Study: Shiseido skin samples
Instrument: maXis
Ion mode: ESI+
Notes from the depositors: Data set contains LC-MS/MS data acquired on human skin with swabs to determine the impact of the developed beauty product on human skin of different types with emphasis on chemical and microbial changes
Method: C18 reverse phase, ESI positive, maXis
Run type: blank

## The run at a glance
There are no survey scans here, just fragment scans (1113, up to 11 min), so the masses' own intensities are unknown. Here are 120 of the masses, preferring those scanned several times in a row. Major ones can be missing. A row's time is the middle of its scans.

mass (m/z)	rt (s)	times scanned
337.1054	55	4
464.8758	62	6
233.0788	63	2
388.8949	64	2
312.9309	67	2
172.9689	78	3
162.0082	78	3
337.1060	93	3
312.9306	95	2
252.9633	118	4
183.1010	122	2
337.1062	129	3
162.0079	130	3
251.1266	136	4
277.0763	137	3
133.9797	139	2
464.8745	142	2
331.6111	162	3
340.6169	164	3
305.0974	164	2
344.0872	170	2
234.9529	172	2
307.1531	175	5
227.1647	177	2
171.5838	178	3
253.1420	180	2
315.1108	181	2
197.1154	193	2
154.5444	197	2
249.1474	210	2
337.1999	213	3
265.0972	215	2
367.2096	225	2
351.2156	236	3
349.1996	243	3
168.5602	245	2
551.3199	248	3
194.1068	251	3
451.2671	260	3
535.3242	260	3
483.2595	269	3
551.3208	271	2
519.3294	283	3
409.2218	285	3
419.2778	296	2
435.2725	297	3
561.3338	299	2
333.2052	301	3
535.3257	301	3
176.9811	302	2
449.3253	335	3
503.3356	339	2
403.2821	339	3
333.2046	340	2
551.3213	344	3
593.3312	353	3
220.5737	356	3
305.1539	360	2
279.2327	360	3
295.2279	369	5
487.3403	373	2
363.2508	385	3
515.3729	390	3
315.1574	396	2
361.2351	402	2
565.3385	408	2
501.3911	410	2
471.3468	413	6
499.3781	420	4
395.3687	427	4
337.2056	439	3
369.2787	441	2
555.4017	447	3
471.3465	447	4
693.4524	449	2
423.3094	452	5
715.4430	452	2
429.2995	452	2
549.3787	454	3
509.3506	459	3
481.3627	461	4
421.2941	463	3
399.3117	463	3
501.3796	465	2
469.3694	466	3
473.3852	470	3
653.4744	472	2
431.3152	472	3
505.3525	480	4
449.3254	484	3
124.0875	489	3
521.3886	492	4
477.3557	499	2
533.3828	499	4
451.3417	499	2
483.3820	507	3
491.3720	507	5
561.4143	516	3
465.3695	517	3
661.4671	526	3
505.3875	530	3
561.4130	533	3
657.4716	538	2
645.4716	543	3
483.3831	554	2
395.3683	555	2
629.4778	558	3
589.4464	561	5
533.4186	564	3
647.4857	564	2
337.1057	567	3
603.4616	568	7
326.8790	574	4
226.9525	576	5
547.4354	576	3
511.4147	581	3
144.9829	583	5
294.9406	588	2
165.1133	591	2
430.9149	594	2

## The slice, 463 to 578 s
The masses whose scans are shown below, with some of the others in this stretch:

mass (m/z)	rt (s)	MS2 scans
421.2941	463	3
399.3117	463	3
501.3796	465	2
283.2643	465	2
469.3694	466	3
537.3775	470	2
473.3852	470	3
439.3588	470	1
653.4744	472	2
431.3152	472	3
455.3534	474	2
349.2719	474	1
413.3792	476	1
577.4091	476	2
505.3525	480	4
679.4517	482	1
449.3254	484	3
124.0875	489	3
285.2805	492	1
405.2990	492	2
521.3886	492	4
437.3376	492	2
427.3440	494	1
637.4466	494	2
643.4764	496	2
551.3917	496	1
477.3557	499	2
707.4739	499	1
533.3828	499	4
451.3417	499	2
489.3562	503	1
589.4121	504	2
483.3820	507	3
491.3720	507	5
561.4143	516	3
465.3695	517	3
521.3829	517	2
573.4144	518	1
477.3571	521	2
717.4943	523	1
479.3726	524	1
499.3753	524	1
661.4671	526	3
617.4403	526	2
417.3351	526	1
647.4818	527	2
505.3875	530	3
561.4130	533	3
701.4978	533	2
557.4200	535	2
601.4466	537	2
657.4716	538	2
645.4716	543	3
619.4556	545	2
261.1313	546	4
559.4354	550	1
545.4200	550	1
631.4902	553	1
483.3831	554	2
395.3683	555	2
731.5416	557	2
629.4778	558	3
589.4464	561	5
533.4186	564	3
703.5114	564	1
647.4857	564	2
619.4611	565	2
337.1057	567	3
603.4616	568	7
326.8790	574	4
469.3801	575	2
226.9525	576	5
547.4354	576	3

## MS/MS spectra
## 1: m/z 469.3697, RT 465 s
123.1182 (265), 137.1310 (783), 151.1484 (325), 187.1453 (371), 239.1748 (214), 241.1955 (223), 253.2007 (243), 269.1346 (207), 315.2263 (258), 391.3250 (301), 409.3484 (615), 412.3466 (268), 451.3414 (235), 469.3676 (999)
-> Best ion formula, uncertain: C31H49O3+. This scan alone may not settle the call.

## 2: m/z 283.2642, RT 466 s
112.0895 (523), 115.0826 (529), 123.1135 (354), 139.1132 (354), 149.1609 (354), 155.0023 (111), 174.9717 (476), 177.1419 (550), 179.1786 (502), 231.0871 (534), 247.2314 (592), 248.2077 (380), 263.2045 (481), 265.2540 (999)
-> Tentatively the lipid FA 18:1 (C18H34O2, [M+H]+). Much of the strong signal is not assigned to this ion.

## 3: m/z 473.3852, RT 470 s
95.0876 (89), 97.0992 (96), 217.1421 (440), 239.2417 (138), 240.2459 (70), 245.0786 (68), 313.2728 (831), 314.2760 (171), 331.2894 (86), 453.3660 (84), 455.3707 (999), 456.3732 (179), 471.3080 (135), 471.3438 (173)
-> Best ion formula, uncertain: C27H53O6+.
Peaks:
- m/z 217.1421 C11H21O4+
- m/z 313.2728 C19H37O3+
- m/z 455.3707 C27H51O5+ loss of H2O

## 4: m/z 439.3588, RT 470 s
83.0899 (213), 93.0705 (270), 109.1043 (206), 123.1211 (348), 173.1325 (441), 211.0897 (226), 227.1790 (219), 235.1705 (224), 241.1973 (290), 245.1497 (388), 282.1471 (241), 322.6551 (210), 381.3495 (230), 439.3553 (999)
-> Best ion formula, uncertain: C30H47O2+. Much of the strong signal is not assigned to this ion.

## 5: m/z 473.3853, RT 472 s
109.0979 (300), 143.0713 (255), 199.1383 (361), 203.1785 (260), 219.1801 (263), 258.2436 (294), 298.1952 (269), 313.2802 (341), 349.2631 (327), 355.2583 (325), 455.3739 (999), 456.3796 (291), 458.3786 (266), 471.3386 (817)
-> The ion is C27H53O6+. This scan alone may not settle the call. Much of the strong signal is not assigned to this ion.

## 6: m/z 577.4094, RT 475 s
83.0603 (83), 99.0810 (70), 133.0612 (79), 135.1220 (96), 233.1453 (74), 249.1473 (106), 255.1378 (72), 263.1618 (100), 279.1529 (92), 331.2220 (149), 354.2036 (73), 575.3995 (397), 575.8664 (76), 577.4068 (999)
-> No confident formula. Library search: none.

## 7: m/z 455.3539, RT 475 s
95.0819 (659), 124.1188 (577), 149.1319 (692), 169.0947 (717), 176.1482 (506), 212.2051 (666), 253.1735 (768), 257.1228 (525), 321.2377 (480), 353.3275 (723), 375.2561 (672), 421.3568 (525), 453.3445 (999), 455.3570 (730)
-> Best ion formula, uncertain: C30H47O3+. Much of the strong signal is not assigned to this ion.

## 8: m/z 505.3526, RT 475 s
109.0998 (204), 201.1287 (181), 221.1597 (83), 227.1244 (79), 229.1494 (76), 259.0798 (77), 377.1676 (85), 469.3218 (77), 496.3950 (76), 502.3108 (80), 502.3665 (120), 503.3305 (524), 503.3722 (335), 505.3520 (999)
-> No confident formula. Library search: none.

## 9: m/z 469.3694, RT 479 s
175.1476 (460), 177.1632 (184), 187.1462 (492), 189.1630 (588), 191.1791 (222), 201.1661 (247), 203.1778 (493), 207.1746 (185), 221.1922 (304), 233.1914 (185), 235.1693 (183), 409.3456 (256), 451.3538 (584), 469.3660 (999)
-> Likely formula C31H48O3 ([M+H]+, ion C31H49O3+). Confidence 0.84. Likely class: Prenol lipids.
Peaks:
- m/z 175.1476 C13H19+
- m/z 177.1632 C13H21+
- m/z 187.1462 C14H19+
- m/z 189.1630 C14H21+
- m/z 191.1791 C14H23+
- m/z 201.1661 C15H21+
- m/z 203.1778 C15H23+
- m/z 207.1746 C14H23O+
- m/z 221.1922 C15H25O+
- m/z 233.1914 C16H25O+
- m/z 235.1693 C15H23O2+
- m/z 409.3456 C29H45O+ loss of C2H4O2
- m/z 451.3538 C31H47O2+ loss of H2O
- m/z 469.3660 C31H49O3+ (precursor)
Possible structures for C31H48O3 [M+H]+ (probability):
- methyl betulonate, C=C(C)C1CCC2(C(=O)OC)CCC3(C)C(CCC4C5(C)CCC(=O)C(C)(C)C5CCC43C)C12 (46%)
- COC(=O)C12CCC(C)(C)CC1=C1CCC3C4(C)CCC(=O)C(C)(C)C4CCC3(C)C1(C)CC2 (29%)
- other (25%)

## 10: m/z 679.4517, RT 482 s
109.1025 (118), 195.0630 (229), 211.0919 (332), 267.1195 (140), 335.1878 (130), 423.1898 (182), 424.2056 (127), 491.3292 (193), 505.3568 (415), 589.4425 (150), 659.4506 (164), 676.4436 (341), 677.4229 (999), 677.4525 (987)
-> Neutral losses: HF to 659.4506. Small ions: 109.1025 C8H13+. No confident formula. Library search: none.

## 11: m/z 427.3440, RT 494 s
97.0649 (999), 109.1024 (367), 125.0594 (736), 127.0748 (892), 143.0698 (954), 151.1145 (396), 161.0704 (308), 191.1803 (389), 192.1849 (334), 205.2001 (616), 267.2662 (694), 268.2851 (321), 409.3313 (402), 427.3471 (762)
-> Neutral losses: H2O to 409.3313. Small ions: 109.1024 C8H13+. No confident formula. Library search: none.

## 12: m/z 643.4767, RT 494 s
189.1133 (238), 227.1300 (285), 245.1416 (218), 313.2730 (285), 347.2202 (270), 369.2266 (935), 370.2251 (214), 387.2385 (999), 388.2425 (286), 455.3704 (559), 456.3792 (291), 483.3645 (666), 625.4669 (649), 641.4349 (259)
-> Best ion formula, uncertain: C36H67O9+.
Peaks:
- m/z 189.1133 C9H17O4+
- m/z 227.1300 C12H19O4+
- m/z 313.2730 C19H37O3+
- m/z 347.2202 C21H31O4+
- m/z 369.2266 C20H33O6+
- m/z 387.2385 C20H35O7+
- m/z 455.3704 C27H51O5+
- m/z 483.3645 C28H51O6+
- m/z 625.4669 C36H65O8+ loss of H2O

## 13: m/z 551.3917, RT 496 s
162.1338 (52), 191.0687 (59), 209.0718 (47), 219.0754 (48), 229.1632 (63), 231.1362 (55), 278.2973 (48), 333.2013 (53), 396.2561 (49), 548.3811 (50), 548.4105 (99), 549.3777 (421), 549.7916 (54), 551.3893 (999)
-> No confident formula. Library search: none.

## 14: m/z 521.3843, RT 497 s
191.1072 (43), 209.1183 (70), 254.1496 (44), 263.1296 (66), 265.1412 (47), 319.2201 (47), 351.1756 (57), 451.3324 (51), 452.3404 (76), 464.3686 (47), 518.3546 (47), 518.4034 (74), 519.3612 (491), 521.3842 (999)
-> Ranked ion formulas (unconfirmed): C26H53N2O8+, score 0.09. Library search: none.

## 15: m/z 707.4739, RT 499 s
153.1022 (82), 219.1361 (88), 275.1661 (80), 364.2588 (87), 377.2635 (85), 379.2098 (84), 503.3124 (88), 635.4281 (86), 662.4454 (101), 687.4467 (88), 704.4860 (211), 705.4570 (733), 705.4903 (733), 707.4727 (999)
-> Ranked ion formulas (unconfirmed): C41H63N4O6+, score 0.12. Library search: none.

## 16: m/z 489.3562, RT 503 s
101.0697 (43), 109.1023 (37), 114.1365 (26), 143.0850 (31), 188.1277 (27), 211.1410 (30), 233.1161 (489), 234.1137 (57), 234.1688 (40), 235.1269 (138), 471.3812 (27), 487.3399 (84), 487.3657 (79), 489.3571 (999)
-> Small ions: 109.1023 C8H13+, 101.0697 C4H9N2O+. No confident formula. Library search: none.

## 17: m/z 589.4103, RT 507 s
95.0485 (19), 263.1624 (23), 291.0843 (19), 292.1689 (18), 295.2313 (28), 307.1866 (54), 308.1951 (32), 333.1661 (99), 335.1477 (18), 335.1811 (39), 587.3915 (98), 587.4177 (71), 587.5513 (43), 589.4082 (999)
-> No confident formula. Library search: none.

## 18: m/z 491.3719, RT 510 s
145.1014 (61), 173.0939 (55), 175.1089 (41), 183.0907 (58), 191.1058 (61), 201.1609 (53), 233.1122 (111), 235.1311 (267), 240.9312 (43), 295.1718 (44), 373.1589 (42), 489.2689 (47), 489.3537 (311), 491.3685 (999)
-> No confident formula. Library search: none.

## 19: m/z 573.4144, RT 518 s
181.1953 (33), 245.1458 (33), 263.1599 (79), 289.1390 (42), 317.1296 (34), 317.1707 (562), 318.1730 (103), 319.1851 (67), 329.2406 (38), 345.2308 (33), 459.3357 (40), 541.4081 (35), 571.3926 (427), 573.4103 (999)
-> Likely formula C33H58O6 ([M+Na]+, ion C33H58NaO6+). This scan alone may not settle the call. Confidence 0.73.
Peaks:
- m/z 181.1953 C13H25+
- m/z 263.1599 C14H24NaO3+
- m/z 289.1390 C15H22NaO4+
- m/z 317.1707 C17H26NaO4+
- m/z 319.1851 C17H28NaO4+
- m/z 345.2308 C18H33O6+
- m/z 573.4103 C33H58NaO6+ (precursor)

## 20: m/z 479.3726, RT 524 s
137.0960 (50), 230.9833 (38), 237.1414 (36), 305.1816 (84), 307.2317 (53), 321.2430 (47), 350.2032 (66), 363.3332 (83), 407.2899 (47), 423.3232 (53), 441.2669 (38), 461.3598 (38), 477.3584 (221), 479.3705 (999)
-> Neutral losses: H2O to 461.3598. Ranked ion formulas (unconfirmed): C24H51N2O7+, score 0.09. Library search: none.

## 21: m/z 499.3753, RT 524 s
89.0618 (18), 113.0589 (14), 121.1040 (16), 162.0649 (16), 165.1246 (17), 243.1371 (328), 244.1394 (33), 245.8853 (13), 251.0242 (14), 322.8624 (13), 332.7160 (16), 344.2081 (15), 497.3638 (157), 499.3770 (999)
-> Ranked ion formulas (unconfirmed): C27H51N2O6+, score 0.14. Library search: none.

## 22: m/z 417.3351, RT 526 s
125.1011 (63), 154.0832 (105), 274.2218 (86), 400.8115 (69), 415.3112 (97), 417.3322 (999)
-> Best ion formula, uncertain: C27H45O3+. This scan alone may not settle the call.

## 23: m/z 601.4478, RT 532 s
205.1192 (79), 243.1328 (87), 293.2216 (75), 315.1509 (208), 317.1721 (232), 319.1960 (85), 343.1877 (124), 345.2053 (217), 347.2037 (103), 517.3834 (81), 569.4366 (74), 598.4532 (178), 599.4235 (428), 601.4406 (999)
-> No confident formula. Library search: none.

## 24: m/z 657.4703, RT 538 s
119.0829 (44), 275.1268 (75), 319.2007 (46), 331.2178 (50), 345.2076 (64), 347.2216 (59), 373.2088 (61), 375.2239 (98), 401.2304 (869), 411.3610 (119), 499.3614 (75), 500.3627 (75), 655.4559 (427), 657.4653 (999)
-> Ranked ion formulas (unconfirmed): C35H65N2O9+, score 0.20. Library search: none.

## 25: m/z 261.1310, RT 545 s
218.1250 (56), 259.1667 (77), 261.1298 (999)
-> Best ion formula, uncertain: C10H22NaO6+. Another ion of the same compound would help confirm this.

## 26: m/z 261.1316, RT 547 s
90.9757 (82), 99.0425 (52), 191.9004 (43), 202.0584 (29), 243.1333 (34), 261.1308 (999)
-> Best ion formula, uncertain: C10H22NaO6+. Another ion of the same compound would help confirm this.

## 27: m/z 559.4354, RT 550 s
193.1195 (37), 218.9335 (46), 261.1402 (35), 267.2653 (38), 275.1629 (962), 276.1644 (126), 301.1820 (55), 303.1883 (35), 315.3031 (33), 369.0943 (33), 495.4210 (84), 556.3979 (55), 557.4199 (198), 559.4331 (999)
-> Best ion formula, uncertain: C33H60NaO5+. Confidence 0.77.
Peaks:
- m/z 495.4210 C32H56NaO2+ loss of CH2O2 + H2O
- m/z 559.4331 C33H60NaO5+ (precursor)

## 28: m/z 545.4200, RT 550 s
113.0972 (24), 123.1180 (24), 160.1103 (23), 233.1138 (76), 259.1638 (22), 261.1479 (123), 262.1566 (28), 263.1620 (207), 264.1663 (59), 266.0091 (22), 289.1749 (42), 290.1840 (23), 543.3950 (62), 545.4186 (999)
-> Small ions: 123.1180 C9H15+. No confident formula. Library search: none.

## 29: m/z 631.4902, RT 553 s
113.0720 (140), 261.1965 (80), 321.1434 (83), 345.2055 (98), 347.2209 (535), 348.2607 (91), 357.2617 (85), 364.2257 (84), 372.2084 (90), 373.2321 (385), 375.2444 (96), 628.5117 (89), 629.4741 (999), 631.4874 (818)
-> Small ions: 113.0720 C5H9N2O+. No confident formula. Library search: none.

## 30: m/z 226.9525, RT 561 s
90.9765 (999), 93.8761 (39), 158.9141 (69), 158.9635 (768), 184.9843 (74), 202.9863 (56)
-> Reads as salt cluster ion. Confidence 0.80.

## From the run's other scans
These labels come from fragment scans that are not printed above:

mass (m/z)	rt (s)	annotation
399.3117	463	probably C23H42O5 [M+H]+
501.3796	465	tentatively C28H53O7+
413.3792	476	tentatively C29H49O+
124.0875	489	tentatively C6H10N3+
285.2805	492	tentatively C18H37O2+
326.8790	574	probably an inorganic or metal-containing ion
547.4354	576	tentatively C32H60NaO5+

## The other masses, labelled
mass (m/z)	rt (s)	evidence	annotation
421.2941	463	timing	probably [M+Na]+ of the molecule that gives 399.3117 (C23H42O5)
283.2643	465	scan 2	tentatively FA 18:1, C18H34O2 [M+H]+ (the spectrum may be mixed)
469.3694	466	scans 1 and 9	probably C31H48O3 [M+H]+
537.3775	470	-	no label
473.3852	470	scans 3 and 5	tentatively C27H53O6+
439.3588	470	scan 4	tentatively C30H47O2+ (the spectrum may be mixed)
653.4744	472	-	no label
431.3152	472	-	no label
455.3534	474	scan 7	tentatively C30H47O3+ (the spectrum may be mixed)
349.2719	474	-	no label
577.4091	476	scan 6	no label
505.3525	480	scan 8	no label
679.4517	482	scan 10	no label
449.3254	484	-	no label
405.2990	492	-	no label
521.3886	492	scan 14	no label
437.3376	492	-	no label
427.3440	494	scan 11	no label
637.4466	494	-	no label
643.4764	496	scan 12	tentatively C36H67O9+
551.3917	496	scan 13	no label
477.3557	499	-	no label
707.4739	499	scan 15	no label
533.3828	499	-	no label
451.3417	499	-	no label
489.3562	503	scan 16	no label
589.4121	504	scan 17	no label
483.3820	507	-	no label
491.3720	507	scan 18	no label
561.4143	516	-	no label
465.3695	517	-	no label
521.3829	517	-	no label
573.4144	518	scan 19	probably C33H58O6 [M+Na]+
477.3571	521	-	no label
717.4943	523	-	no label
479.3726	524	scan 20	no label
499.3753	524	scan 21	no label
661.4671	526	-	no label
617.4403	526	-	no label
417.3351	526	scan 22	tentatively C27H45O3+
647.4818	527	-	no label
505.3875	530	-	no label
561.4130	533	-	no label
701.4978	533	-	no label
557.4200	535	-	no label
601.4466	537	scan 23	no label
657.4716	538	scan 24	no label
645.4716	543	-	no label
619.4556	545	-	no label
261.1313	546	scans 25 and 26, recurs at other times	tentatively C10H22NaO6+ (perhaps background, or a peak's tail)
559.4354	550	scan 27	tentatively C33H60NaO5+
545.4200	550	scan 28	no label
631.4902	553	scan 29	no label
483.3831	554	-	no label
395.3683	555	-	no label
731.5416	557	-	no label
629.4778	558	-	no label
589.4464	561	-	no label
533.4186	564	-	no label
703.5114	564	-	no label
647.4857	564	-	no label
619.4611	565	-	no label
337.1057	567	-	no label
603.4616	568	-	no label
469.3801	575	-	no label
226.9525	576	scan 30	probably a salt cluster ion

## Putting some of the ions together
- At 463 s, 2 masses probably come from one molecule, C23H42O5: 399.3117 [M+H]+ and 421.2941 [M+Na]+.